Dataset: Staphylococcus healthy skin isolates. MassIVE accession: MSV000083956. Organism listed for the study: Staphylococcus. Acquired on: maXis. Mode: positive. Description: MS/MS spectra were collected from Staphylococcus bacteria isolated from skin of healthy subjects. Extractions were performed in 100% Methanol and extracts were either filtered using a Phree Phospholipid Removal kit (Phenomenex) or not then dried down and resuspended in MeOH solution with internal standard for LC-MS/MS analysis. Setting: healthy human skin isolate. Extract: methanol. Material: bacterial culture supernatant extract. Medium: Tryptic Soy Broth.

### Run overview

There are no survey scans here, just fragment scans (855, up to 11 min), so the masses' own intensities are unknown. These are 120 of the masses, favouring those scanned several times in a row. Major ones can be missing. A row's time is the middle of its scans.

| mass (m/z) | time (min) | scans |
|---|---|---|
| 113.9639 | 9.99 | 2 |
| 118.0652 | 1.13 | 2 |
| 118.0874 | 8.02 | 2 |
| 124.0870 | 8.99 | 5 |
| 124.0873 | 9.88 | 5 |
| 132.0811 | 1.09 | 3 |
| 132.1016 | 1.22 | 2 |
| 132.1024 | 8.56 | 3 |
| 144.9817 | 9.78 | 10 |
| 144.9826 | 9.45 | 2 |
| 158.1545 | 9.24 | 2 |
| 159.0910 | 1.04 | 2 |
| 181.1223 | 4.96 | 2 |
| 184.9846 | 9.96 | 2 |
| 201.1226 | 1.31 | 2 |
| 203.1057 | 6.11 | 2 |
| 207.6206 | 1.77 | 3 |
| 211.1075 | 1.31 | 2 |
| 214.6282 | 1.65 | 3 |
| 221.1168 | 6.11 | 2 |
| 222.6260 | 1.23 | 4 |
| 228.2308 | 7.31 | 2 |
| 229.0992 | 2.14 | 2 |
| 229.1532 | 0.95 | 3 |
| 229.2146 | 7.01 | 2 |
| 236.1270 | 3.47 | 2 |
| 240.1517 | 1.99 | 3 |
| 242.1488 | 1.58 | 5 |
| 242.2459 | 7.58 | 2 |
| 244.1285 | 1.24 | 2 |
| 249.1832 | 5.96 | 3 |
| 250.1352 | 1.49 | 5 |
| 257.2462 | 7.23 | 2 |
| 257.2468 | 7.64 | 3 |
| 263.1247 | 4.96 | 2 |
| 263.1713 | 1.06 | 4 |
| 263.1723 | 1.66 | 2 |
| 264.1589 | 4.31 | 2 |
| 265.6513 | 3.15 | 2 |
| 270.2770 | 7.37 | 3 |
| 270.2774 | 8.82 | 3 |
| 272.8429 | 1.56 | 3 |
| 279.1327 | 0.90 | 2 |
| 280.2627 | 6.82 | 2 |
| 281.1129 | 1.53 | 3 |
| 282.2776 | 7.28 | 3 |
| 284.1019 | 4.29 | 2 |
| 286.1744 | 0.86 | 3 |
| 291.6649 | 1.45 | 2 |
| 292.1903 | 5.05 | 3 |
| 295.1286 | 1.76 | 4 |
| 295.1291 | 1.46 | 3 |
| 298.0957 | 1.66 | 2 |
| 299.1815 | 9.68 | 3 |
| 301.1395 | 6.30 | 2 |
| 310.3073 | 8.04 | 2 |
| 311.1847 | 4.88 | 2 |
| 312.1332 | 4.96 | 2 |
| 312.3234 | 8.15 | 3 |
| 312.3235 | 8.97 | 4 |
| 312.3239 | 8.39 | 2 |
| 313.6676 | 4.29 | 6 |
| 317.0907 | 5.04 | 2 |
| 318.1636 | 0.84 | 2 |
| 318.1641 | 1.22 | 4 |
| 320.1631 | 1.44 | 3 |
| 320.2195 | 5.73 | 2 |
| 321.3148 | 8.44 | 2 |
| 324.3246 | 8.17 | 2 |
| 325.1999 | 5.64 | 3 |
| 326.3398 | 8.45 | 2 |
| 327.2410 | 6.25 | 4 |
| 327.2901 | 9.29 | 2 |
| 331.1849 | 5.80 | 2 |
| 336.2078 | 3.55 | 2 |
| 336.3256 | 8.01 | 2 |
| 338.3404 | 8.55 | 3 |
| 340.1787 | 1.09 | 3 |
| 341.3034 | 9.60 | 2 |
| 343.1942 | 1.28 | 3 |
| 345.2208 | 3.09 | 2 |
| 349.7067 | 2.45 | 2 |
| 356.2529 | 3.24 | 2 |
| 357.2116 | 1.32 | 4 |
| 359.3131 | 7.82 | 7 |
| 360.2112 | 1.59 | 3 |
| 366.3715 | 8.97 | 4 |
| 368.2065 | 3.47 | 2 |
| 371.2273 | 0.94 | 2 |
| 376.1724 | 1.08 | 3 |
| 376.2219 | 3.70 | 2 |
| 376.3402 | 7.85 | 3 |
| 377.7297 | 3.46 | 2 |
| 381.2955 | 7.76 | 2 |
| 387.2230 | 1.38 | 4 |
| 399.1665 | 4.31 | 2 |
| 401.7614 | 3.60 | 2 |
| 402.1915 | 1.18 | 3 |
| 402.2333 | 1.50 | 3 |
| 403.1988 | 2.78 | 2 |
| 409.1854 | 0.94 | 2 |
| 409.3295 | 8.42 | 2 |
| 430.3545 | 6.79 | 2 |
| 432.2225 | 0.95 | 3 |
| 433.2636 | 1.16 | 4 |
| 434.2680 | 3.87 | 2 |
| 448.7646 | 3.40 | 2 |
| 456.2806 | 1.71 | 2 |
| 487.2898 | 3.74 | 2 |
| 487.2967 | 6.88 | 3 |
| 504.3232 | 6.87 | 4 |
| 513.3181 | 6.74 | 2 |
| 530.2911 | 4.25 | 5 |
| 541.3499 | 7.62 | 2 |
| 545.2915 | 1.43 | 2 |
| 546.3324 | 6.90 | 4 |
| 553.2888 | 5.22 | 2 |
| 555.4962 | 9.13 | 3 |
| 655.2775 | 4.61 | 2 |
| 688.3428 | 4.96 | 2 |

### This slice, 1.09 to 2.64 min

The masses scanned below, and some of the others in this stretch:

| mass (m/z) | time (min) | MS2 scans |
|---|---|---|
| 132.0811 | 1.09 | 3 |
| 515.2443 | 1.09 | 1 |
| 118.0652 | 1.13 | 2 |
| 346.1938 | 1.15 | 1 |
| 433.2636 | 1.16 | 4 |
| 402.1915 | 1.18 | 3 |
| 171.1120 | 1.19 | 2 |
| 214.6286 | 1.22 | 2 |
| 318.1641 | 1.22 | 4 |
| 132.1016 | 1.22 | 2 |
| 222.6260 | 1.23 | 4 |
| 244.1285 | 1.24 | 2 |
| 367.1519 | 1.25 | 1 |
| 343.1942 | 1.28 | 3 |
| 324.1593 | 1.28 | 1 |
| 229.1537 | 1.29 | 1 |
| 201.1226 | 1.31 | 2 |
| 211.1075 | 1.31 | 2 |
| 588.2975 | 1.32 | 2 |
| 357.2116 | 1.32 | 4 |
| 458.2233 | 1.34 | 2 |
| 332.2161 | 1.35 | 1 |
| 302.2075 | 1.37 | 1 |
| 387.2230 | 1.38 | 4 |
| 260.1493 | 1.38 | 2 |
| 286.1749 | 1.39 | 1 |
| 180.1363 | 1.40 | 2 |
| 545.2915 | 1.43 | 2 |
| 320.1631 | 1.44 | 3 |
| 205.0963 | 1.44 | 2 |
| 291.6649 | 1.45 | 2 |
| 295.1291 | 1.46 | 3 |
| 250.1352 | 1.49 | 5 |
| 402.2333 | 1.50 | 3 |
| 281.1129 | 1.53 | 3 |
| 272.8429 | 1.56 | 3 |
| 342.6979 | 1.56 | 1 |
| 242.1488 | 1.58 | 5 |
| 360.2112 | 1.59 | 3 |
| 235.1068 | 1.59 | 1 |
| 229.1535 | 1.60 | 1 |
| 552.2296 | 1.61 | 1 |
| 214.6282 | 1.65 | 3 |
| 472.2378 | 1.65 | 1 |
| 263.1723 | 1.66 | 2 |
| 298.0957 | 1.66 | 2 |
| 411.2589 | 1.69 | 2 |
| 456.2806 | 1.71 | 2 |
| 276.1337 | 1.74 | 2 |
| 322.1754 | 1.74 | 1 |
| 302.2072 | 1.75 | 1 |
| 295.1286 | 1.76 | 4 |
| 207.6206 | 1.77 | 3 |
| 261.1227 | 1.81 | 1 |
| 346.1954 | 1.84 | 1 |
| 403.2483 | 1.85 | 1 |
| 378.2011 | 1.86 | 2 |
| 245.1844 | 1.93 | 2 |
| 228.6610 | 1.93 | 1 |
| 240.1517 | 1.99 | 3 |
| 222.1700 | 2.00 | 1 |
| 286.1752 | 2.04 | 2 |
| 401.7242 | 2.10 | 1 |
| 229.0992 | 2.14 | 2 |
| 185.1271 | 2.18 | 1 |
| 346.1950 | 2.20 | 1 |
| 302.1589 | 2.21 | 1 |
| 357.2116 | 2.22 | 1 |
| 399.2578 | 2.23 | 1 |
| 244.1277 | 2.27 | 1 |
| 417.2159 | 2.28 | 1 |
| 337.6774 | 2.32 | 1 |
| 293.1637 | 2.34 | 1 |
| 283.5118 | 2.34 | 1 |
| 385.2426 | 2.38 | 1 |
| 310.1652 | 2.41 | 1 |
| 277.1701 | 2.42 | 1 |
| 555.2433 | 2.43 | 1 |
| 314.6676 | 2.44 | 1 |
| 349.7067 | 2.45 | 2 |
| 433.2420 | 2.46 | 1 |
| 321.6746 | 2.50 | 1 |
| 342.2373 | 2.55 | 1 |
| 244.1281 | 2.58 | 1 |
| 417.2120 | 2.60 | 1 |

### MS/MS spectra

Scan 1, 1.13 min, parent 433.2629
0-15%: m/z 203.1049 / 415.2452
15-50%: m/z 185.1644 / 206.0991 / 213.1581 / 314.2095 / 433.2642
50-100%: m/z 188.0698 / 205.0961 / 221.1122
C19H37N4O7+; most likely C19H36N4O7 as [M+H]+. No structure assigned.
Peaks: 433.2642 = C19H37N4O7+ precursor; 221.1122 = C8H17N2O5+; 213.1581 = C11H21N2O2+; 205.0961 = C11H13N2O2+; 188.0698 = C11H10NO2+; 185.1644 = C10H21N2O+
Candidates for C19H36N4O7 [M+H]+, with the chance of each: 6% CCC(C)C(N)C(=O)NC(C(=O)NC(C(=O)NC(C(=O)O)C(C)O)C(C)O)C(C)C (in silico); 6% CC(C)CC(N)C(=O)NC(C(=O)NC(C(=O)NC(C(=O)O)C(C)O)C(C)O)C(C)C (in silico); 88% something else

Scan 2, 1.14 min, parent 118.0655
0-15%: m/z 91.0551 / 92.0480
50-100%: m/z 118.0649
Composition C8H8N+; not identified further. This scan alone may not settle the call.
Peaks: 118.0649 = C8H8N+ precursor; 92.0480 = C6H6N+ loss of C2H2; 91.0551 = C7H7+ loss of HCN

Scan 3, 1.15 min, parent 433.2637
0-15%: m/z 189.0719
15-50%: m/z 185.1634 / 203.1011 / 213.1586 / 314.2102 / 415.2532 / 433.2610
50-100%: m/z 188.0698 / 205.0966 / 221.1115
C19H37N4O7+; most likely C19H36N4O7 as [M+H]+. No structure assigned.
Peaks: 433.2610 = C19H37N4O7+ precursor; 415.2532 = C19H35N4O6+ loss of H2O; 221.1115 = C8H17N2O5+; 213.1586 = C11H21N2O2+; 205.0966 = C11H13N2O2+; 203.1011 = C8H15N2O4+; 188.0698 = C11H10NO2+; 185.1634 = C10H21N2O+
Candidates for C19H36N4O7 [M+H]+, with the chance of each: 6% CCC(C)C(N)C(=O)NC(C(=O)NC(C(=O)NC(C(=O)O)C(C)O)C(C)O)C(C)C (in silico); 6% CC(C)CC(N)C(=O)NC(C(=O)NC(C(=O)NC(C(=O)O)C(C)O)C(C)O)C(C)C (in silico); 88% something else

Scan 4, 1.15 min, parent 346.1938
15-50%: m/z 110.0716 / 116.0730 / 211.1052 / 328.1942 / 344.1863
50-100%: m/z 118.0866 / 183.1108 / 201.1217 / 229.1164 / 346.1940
C15H28N3O6+; most likely C15H27N3O6 as [M+H]+. No structure assigned.
Peaks: 346.1940 = C15H28N3O6+ precursor; 229.1164 = C10H17N2O4+; 201.1217 = C9H17N2O3+; 183.1108 = C9H15N2O2+; 118.0866 = C5H12NO2+; 110.0716 = C5H8N3+
Candidates for C15H27N3O6 [M+H]+, with the chance of each: 36% Glu-Val-Val, CC(C)C(NC(=O)C(NC(=O)C(N)CCC(=O)O)C(C)C)C(=O)O; 64% something else

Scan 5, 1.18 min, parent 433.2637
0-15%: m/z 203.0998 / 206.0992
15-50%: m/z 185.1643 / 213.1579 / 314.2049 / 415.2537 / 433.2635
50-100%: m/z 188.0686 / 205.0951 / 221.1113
C19H37N4O7+; most likely C19H36N4O7 as [M+H]+. No structure assigned.
Peaks: 433.2635 = C19H37N4O7+ precursor; 415.2537 = C19H35N4O6+ loss of H2O; 314.2049 = C15H28N3O4+; 221.1113 = C8H17N2O5+; 213.1579 = C11H21N2O2+; 185.1643 = C10H21N2O+
Candidates for C19H36N4O7 [M+H]+, with the chance of each: 6% CCC(C)C(N)C(=O)NC(C(=O)NC(C(=O)NC(C(=O)O)C(C)O)C(C)O)C(C)C (in silico); 6% CC(C)CC(N)C(=O)NC(C(=O)NC(C(=O)NC(C(=O)O)C(C)O)C(C)O)C(C)C (in silico); 88% something else

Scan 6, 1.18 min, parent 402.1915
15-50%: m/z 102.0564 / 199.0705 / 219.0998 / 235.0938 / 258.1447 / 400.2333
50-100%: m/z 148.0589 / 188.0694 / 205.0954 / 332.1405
Fragments with one fitting formula: 102.0564 C4H8NO2+. No confident formula. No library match.

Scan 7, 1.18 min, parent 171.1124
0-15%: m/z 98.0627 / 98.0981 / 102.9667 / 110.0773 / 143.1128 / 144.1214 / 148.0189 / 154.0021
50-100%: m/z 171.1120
Composition C8H15N2O2+; not identified further. This scan alone may not settle the call.

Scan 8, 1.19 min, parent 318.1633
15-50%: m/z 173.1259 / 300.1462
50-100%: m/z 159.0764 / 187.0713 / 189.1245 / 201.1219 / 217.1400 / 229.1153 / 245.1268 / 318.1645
Ion formula probably C13H24N3O6+. This scan alone may not settle the call.
Peaks: 318.1645 = C13H24N3O6+ precursor; 229.1153 = C10H17N2O4+ loss of C3H7NO2; 201.1219 = C9H17N2O3+; 189.1245 = C8H17N2O3+; 187.0713 = C7H11N2O4+; 159.0764 = C6H11N2O3+
Candidates for C13H23N3O6 [M+H]+, with the chance of each: 9% Glu-Gly-Ile, CCC(C)C(NC(=O)CNC(=O)C(N)CCC(=O)O)C(=O)O; 3% Glu-Gly-Leu, CC(C)CC(NC(=O)CNC(=O)C(N)CCC(=O)O)C(=O)O; 88% something else

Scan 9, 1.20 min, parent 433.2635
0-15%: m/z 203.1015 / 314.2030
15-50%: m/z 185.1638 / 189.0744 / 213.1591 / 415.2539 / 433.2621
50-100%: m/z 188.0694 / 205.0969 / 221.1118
C19H37N4O7+; most likely C19H36N4O7 as [M+H]+. No structure assigned.
Peaks: 433.2621 = C19H37N4O7+ precursor; 415.2539 = C19H35N4O6+ loss of H2O; 221.1118 = C8H17N2O5+; 213.1591 = C11H21N2O2+; 205.0969 = C11H13N2O2+; 203.1015 = C8H15N2O4+; 188.0694 = C11H10NO2+; 185.1638 = C10H21N2O+
Candidates for C19H36N4O7 [M+H]+, with the chance of each: 6% CCC(C)C(N)C(=O)NC(C(=O)NC(C(=O)NC(C(=O)O)C(C)O)C(C)O)C(C)C (in silico); 6% CC(C)CC(N)C(=O)NC(C(=O)NC(C(=O)NC(C(=O)O)C(C)O)C(C)O)C(C)C (in silico); 88% something else

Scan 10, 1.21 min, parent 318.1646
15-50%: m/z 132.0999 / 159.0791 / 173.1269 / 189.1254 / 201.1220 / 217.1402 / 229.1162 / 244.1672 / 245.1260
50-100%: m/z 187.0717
Ion formula probably C13H24N3O6+. This scan alone may not settle the call.
Peaks: 244.1672 = C11H22N3O3+ loss of C2H2O3; 229.1162 = C10H17N2O4+ loss of C3H7NO2; 201.1220 = C9H17N2O3+; 187.0717 = C7H11N2O4+; 173.1269 = C8H17N2O2+; 132.0999 = C6H14NO2+
Candidates for C13H23N3O6 [M+H]+, with the chance of each: 11% Glu-Gly-Ile, CCC(C)C(NC(=O)CNC(=O)C(N)CCC(=O)O)C(=O)O; 3% Glu-Gly-Leu, CC(C)CC(NC(=O)CNC(=O)C(N)CCC(=O)O)C(=O)O; 86% something else

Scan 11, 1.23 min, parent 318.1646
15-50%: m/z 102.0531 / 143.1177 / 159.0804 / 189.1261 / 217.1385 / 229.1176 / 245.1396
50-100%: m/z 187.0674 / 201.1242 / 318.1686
Ion formula probably C13H24N3O6+. This scan alone may not settle the call.
Peaks: 318.1686 = C13H24N3O6+ precursor; 245.1396 = C12H21O5+ loss of CH3N3O; 229.1176 = C10H17N2O4+ loss of C3H7NO2; 201.1242 = C9H17N2O3+; 159.0804 = C11H11O+; 143.1177 = C7H15N2O+; 102.0531 = C4H8NO2+
Candidates for C13H23N3O6 [M+H]+, with the chance of each: 12% Glu-Gly-Ile, CCC(C)C(NC(=O)CNC(=O)C(N)CCC(=O)O)C(=O)O; 4% Glu-Gly-Leu, CC(C)CC(NC(=O)CNC(=O)C(N)CCC(=O)O)C(=O)O; 84% something else

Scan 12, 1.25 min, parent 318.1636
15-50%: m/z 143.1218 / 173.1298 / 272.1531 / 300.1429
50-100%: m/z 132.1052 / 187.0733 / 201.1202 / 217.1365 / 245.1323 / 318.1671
Ion formula probably C13H24N3O6+. This scan alone may not settle the call.

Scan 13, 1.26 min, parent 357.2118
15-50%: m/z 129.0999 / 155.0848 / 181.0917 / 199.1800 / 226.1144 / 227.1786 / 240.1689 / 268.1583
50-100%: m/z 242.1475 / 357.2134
No confident formula. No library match.

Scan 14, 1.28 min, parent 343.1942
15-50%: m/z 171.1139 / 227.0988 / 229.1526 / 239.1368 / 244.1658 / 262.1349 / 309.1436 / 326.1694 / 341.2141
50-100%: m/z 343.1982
Ion formula probably C15H27N4O5+. This scan alone may not settle the call.
Peaks: 343.1982 = C15H27N4O5+ precursor; 326.1694 = C15H24N3O5+ loss of NH3; 244.1658 = C11H22N3O3+ loss of C4H5NO2; 229.1526 = C11H21N2O3+; 171.1139 = C8H15N2O2+

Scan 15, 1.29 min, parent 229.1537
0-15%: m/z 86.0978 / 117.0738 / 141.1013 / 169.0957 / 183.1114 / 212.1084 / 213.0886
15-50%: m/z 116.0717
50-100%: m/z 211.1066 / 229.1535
C11H21N2O3+; most likely C11H20N2O3 as [M+H]+. No structure assigned.

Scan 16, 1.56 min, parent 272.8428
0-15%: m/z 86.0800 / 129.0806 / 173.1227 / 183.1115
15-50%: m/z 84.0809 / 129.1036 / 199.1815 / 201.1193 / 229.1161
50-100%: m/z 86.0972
No confident formula. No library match.

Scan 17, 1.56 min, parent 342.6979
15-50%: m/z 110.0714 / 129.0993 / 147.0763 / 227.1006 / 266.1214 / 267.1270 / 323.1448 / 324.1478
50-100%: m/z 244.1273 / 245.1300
No confident formula. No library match.

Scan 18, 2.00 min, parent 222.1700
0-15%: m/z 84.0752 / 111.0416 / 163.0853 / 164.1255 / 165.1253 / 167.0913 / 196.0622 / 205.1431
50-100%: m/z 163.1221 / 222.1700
C11H20N5+; most likely C11H19N5 as [M+H]+. No structure assigned.
Peaks: 222.1700 = C11H20N5+ precursor; 205.1431 = C11H17N4+ loss of NH3; 163.1221 = C10H15N2+ loss of CH5N3

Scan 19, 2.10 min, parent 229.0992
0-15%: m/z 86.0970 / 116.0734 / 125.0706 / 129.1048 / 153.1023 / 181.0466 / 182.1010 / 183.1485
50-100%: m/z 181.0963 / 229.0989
[M+H]+ of C10H16N2O2S; a weak lead is cyclo(methionylpropyl), CSCCC1NC(=O)C2CCCN2C1=O or something close to it.
Peaks: 229.0989 = C10H17N2O2S+ precursor; 181.0963 = C9H13N2O2+ loss of CH4S; 153.1023 = C8H13N2O+ loss of C2H4OS; 125.0706 = C6H9N2O+

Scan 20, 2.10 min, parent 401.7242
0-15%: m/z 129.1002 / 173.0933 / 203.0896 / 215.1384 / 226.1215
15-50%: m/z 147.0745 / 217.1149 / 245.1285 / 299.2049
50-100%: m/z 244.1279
Fragments with one fitting formula: 147.0745 C5H11N2O3+. No confident formula. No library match.

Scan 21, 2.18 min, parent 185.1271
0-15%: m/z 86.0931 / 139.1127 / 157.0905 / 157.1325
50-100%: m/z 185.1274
Ion formula probably C9H17N2O2+.

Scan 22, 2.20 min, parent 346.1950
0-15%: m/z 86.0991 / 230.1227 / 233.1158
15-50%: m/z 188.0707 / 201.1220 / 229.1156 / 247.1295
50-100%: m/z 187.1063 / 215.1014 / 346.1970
Ion formula probably C15H28N3O6+.
Peaks: 346.1970 = C15H28N3O6+ precursor; 247.1295 = C10H19N2O5+ loss of C5H9NO; 233.1158 = C14H17O3+; 229.1156 = C10H17N2O4+; 215.1014 = C9H15N2O4+; 201.1220 = C9H17N2O3+; 188.0707 = C11H10NO2+; 187.1063 = C8H15N2O3+
Candidates for C15H27N3O6 [M+H]+, with the chance of each: 14% Leu-Asp-Val, CC(C)CC(N)C(=O)NC(CC(=O)O)C(=O)NC(C(=O)O)C(C)C; 11% Val-Asp-Ile, CCC(C)C(NC(=O)C(CC(=O)O)NC(=O)C(N)C(C)C)C(=O)O; 8% Val-Asp-Leu, CC(C)CC(NC(=O)C(CC(=O)O)NC(=O)C(N)C(C)C)C(=O)O; 6% Ile-Asp-Val, CCC(C)C(N)C(=O)NC(CC(=O)O)C(=O)NC(C(=O)O)C(C)C; 61% something else

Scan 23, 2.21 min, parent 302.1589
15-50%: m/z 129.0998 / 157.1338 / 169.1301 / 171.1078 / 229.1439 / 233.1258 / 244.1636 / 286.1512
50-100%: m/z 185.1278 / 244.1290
No confident formula. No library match.

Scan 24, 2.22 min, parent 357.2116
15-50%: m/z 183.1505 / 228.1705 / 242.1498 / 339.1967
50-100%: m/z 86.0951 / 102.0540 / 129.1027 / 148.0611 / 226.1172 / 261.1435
C16H29N4O5+; most likely C16H28N4O5 as [M+H]+. No structure assigned.
Peaks: 261.1435 = C11H21N2O5+ loss of C5H8N2; 242.1498 = C11H20N3O3+; 228.1705 = C11H22N3O2+; 226.1172 = C10H16N3O3+; 183.1505 = C10H19N2O+; 148.0611 = C5H10NO4+; 129.1027 = C6H13N2O+; 102.0540 = C4H8NO2+; 86.0951 = C5H12N+

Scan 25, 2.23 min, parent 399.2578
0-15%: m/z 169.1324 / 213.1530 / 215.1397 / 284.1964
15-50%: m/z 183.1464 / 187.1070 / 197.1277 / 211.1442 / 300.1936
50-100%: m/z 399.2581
C19H35N4O5+; most likely C19H34N4O5 as [M+H]+. No structure assigned. This scan alone may not settle the call.
Peaks: 399.2581 = C19H35N4O5+ precursor; 300.1936 = C14H26N3O4+ loss of C5H9NO; 284.1964 = C14H26N3O3+; 215.1397 = C10H19N2O3+; 211.1442 = C11H19N2O2+; 197.1277 = C10H17N2O2+; 187.1070 = C8H15N2O3+; 169.1324 = C9H17N2O+

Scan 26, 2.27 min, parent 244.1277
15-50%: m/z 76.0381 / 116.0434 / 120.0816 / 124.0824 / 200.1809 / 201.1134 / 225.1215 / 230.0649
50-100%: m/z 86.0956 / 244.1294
Ion formula probably C10H18N3O4+. This scan alone may not settle the call.

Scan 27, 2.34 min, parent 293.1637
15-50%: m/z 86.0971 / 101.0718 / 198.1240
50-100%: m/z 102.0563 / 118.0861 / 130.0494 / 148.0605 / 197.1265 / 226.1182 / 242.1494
Fragments with one fitting formula: 118.0861 C5H12NO2+, 102.0563 C4H8NO2+, 101.0718 C4H9N2O+, 86.0971 C5H12N+. No confident formula. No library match.

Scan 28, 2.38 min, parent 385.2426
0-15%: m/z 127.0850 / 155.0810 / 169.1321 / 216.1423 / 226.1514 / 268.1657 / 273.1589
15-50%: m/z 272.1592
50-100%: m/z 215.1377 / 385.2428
C18H33N4O5+; most likely C18H32N4O5 as [M+H]+. No structure assigned.
Peaks: 385.2428 = C18H33N4O5+ precursor; 272.1592 = C12H22N3O4+; 268.1657 = C13H22N3O3+; 215.1377 = C10H19N2O3+; 169.1321 = C9H17N2O+; 155.0810 = C7H11N2O2+; 127.0850 = C6H11N2O+
Candidates for C18H32N4O5 [M+H]+, with the chance of each: 11% CCC(C)C(N)C(=O)NCC(=O)N1CCCC1C(=O)NC(C(=O)O)C(C)C (in silico); 11% CC(C)CC(N)C(=O)NCC(=O)N1CCCC1C(=O)NC(C(=O)O)C(C)C (in silico); 78% something else

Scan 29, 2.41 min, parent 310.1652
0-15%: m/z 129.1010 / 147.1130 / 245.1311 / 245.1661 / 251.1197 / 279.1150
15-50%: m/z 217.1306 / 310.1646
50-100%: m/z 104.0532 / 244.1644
No confident formula. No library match.

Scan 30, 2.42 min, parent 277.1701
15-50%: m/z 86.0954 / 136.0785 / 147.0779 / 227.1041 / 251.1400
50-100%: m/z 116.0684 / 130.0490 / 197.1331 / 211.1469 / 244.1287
Fragments with one fitting formula: 86.0954 C5H12N+. No confident formula. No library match.

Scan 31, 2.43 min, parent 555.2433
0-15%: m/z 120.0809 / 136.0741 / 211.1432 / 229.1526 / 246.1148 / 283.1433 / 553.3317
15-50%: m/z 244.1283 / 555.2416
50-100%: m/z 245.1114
C28H35N4O8+; most likely C28H34N4O8 as [M+H]+. No structure assigned.
Peaks: 555.2416 = C28H35N4O8+ precursor; 283.1433 = C17H19N2O2+; 244.1283 = C10H18N3O4+
Candidates for C28H34N4O8 [M+H]+, with the chance of each: 20% NC(Cc1ccccc1)C(=O)NC(Cc1ccc(O)cc1)C(=O)N1CCCC1C(=O)NC(CCC(=O)O)C(=O)O (in silico); 3% NC(Cc1ccc(O)cc1)C(=O)NC(Cc1ccccc1)C(=O)N1CCCC1C(=O)NC(CCC(=O)O)C(=O)O (in silico); 77% something else

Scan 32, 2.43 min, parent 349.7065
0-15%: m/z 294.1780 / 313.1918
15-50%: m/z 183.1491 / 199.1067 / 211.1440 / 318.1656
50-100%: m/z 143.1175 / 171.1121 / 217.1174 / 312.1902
No confident formula. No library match.

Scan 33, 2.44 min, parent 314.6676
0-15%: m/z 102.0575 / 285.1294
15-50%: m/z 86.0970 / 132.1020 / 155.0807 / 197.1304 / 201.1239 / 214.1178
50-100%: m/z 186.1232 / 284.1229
Fragments with one fitting formula: 86.0970 C5H12N+. No confident formula. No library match.

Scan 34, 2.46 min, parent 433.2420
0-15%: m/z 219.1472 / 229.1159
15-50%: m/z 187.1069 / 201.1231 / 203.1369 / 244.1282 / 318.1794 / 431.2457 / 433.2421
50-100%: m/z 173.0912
[M+H]+ of C22H32N4O5; a weak lead is CC(NC(=O)C(NC(=O)C(N)Cc1ccccc1)C(C)C)C(=O)N1CCCC1C(=O)O or something close to it.
Peaks: 433.2421 = C22H33N4O5+ precursor; 318.1794 = C17H24N3O3+; 244.1282 = C10H18N3O4+; 229.1159 = C10H17N2O4+; 203.1369 = C9H19N2O3+; 201.1231 = C9H17N2O3+; 187.1069 = C8H15N2O3+; 173.0912 = C7H13N2O3+
Candidates for C22H32N4O5 [M+H]+, with the chance of each: 38% CC(NC(=O)C(NC(=O)C(N)Cc1ccccc1)C(C)C)C(=O)N1CCCC1C(=O)O; 62% something else

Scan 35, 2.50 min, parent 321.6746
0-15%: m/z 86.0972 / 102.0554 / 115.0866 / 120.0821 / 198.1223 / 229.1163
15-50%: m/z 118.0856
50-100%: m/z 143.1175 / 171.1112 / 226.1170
Fragments with one fitting formula: 118.0856 C5H12NO2+, 115.0866 C5H11N2O+, 102.0554 C4H8NO2+, 86.0972 C5H12N+. No confident formula. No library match.

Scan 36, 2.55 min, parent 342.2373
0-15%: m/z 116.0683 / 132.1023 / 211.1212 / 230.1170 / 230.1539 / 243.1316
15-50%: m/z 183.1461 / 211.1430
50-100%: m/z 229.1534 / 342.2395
[M+H]+ of C17H31N3O4; probably diprotin A, CCC(C)C(N)C(=O)N1CCCC1C(=O)NC(C(=O)O)C(C)CC or a near isomer.
Peaks: 342.2395 = C17H32N3O4+ precursor; 243.1316 = C11H19N2O4+ loss of C6H13N; 229.1534 = C11H21N2O3+; 211.1430 = C11H19N2O2+; 211.1212 = C14H15N2+; 132.1023 = C6H14NO2+
Candidates for C17H31N3O4 [M+H]+, with the chance of each: 43% diprotin A, CCC(C)C(N)C(=O)N1CCCC1C(=O)NC(C(=O)O)C(C)CC; 6% Ile-Pro-Leu, CCC(C)C(N)C(=O)N1CCCC1C(=O)NC(CC(C)C)C(=O)O; 3% Leu-Pro-Ile, CCC(C)C(NC(=O)C1CCCN1C(=O)C(N)CC(C)C)C(=O)O; 3% CCC(C)C(N)C(=O)N1CCCC1C(=O)NC(C(=O)OC)C(C)C (in silico); 45% something else

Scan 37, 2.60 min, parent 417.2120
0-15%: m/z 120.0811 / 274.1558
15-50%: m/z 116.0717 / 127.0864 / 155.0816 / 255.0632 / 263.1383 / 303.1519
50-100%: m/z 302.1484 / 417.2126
C21H29N4O5+; most likely C21H28N4O5 as [M+H]+. No structure assigned.
Peaks: 417.2126 = C21H29N4O5+ precursor; 302.1484 = C16H20N3O3+; 263.1383 = C14H19N2O3+; 255.0632 = C15H11O4+; 155.0816 = C7H11N2O2+; 127.0864 = C6H11N2O+; 120.0811 = C8H10N+; 116.0717 = C5H10NO2+
Candidates for C21H28N4O5 [M+H]+, with the chance of each: 16% NCC(=O)N1CCCC1C(=O)NC(Cc1ccccc1)C(=O)N1CCCC1C(=O)O (in silico); 84% something else

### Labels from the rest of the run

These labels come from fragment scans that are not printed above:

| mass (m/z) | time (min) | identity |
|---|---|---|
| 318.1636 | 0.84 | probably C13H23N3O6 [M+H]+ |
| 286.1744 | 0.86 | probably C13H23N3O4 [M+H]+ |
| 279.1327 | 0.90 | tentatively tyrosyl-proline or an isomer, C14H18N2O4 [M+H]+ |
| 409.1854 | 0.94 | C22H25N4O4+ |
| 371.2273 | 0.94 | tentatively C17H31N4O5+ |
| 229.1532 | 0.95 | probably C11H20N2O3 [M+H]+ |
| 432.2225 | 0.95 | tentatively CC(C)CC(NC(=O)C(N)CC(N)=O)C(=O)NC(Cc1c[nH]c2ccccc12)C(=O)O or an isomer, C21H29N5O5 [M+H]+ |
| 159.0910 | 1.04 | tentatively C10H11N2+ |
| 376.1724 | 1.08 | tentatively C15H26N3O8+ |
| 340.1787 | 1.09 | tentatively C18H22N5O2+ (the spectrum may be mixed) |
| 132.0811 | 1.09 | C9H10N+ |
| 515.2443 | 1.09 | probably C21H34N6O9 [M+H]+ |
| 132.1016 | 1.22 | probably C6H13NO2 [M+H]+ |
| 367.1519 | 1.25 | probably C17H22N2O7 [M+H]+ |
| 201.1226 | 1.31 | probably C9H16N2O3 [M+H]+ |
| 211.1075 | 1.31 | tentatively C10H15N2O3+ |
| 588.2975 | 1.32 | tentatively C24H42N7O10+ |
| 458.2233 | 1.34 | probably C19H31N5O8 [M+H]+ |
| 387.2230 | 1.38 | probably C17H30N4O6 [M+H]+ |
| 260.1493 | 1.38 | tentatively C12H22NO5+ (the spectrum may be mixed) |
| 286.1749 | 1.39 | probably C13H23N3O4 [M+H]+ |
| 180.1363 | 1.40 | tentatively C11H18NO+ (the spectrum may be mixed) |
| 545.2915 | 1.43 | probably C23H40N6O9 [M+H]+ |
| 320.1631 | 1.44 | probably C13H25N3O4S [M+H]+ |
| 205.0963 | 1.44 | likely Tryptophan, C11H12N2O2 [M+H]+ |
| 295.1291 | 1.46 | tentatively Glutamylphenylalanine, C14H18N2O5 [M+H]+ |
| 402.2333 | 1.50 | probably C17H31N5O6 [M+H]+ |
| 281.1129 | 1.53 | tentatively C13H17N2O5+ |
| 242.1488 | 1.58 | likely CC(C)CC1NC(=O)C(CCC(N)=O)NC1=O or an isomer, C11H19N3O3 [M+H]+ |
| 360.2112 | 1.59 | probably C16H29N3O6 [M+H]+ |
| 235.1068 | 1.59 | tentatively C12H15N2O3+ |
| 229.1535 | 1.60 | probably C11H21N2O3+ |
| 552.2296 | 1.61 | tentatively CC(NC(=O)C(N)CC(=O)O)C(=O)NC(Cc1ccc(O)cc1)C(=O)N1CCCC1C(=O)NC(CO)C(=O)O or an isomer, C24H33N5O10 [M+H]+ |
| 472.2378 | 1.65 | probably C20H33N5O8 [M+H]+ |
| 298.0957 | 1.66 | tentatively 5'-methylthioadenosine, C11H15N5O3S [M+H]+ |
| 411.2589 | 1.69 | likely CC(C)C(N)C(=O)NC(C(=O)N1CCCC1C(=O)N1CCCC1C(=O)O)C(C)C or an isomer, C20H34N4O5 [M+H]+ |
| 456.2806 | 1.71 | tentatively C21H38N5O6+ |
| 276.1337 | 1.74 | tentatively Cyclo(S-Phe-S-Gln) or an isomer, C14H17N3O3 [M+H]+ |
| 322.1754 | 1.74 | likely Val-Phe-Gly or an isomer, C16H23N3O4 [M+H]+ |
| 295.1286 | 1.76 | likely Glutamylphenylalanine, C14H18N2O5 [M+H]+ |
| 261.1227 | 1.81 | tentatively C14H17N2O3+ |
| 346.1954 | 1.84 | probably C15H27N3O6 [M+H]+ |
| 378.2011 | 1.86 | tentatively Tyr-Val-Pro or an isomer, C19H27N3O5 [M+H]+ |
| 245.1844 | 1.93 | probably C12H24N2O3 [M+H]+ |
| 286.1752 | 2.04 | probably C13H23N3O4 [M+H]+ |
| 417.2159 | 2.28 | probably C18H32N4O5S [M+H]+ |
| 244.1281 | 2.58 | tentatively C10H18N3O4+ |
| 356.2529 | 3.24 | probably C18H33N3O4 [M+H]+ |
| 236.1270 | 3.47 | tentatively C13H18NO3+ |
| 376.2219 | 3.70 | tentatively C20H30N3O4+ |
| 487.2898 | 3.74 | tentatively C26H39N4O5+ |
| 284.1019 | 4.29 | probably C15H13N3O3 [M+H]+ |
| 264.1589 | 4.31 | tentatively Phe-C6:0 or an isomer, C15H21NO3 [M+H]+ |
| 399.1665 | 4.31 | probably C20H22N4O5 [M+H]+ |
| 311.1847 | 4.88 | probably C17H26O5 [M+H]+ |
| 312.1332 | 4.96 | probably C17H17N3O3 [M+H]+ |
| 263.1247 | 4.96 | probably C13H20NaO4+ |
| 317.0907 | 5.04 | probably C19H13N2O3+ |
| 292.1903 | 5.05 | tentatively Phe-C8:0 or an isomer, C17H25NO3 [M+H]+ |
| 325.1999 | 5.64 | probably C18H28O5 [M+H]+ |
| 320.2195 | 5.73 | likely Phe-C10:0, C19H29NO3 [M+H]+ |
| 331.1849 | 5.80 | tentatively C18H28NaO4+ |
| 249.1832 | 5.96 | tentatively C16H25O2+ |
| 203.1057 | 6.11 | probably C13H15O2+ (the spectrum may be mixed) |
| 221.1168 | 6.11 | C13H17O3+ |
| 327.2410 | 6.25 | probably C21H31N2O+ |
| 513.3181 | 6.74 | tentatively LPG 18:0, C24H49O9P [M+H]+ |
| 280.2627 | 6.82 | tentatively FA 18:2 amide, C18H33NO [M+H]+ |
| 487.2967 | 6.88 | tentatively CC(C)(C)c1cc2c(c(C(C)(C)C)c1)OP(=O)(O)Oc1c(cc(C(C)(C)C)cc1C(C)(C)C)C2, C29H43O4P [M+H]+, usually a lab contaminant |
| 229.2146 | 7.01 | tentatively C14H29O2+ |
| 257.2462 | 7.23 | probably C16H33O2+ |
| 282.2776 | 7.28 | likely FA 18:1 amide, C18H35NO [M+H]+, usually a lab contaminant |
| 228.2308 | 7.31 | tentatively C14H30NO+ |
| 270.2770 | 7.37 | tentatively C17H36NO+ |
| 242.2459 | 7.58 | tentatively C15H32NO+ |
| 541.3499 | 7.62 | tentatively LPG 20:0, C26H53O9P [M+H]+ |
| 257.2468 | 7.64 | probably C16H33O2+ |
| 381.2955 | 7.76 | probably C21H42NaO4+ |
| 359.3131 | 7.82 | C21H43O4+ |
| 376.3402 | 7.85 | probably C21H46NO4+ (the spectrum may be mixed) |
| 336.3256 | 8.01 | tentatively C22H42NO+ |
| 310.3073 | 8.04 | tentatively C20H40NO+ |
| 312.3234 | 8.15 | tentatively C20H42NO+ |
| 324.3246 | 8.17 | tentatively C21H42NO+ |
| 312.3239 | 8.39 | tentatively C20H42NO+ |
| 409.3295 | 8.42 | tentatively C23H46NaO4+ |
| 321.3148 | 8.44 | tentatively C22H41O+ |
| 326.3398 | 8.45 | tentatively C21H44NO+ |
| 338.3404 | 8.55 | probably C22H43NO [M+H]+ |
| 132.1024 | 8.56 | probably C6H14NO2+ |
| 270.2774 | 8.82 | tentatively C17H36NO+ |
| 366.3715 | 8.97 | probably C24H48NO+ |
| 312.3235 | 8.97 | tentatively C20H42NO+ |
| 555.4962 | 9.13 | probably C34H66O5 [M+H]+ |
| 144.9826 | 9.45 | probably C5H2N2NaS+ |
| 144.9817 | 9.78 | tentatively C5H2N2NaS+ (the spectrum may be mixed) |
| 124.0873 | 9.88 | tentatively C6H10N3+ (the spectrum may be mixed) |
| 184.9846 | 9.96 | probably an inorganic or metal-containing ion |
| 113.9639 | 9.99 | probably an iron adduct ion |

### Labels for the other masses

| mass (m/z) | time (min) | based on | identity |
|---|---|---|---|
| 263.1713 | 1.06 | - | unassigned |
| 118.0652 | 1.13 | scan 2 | probably C8H8N+ |
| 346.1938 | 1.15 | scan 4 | probably C15H27N3O6 [M+H]+ |
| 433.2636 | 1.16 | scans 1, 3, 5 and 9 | probably C19H36N4O7 [M+H]+ |
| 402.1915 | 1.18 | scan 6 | unassigned |
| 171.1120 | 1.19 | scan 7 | probably C8H15N2O2+ |
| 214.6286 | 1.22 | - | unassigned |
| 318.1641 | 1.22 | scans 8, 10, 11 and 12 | tentatively C13H24N3O6+ |
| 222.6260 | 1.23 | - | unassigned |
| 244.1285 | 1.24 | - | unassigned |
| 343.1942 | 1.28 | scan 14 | tentatively C15H27N4O5+ |
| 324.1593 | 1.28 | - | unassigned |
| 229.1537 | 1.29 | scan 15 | probably C11H20N2O3 [M+H]+ |
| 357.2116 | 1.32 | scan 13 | unassigned |
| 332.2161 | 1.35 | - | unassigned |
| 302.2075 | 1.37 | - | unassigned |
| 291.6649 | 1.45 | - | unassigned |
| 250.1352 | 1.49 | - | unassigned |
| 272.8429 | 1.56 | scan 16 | unassigned |
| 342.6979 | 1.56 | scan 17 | unassigned |
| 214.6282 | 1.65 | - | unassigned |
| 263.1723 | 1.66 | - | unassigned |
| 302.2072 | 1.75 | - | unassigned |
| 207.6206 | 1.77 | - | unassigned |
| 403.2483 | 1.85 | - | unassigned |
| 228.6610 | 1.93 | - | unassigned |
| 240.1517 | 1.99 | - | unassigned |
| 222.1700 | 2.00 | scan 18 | probably C11H19N5 [M+H]+ |
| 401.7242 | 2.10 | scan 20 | unassigned |
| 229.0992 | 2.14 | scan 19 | tentatively cyclo(methionylpropyl) or an isomer, C10H16N2O2S [M+H]+ |
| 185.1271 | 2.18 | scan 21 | tentatively C9H17N2O2+ |
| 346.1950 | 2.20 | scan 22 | tentatively C15H28N3O6+ |
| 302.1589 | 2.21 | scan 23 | unassigned |
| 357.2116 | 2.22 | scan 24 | probably C16H28N4O5 [M+H]+ |
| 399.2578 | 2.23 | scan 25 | probably C19H34N4O5 [M+H]+ |
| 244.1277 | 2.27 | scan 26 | tentatively C10H18N3O4+ |
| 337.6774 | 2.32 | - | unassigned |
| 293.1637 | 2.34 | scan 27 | unassigned |
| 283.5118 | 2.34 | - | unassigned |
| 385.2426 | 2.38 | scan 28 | probably C18H32N4O5 [M+H]+ |
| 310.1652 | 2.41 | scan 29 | unassigned |
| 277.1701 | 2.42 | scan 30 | unassigned |
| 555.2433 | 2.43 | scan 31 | probably C28H34N4O8 [M+H]+ |
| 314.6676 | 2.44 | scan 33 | unassigned |
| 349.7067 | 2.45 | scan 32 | unassigned |
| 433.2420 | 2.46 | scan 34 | tentatively CC(NC(=O)C(NC(=O)C(N)Cc1ccccc1)C(C)C)C(=O)N1CCCC1C(=O)O or an isomer, C22H32N4O5 [M+H]+ |
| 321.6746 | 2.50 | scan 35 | unassigned |
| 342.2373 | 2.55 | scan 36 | likely diprotin A or an isomer, C17H31N3O4 [M+H]+ |
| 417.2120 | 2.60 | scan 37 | probably C21H28N4O5 [M+H]+ |
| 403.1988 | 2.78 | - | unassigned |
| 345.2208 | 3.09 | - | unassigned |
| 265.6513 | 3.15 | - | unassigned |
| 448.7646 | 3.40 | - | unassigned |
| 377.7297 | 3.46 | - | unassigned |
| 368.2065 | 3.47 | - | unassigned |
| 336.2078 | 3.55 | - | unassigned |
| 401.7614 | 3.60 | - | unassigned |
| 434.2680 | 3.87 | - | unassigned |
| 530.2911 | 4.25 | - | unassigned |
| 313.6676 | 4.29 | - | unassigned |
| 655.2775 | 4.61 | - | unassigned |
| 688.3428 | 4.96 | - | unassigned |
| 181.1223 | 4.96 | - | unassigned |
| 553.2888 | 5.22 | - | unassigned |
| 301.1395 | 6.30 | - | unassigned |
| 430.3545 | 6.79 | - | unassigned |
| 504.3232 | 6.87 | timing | probably [M+NH4]+ of the molecule that gives 487.2967 (C29H43O4P), usually a lab contaminant |
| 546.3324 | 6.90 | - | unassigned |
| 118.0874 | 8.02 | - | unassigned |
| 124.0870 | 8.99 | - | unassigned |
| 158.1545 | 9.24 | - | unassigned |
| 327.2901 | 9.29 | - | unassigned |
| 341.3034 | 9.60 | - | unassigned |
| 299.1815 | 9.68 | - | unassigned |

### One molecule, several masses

- At 6.88 min, 2 masses probably come from one molecule, tentatively CC(C)(C)c1cc2c(c(C(C)(C)C)c1)OP(=O)(O)Oc1c(cc(C(C)(C)C)cc1C(C)(C)C)C2 (C29H43O4P), usually a lab contaminant: 487.2967 [M+H]+ and 504.3232 [M+NH4]+.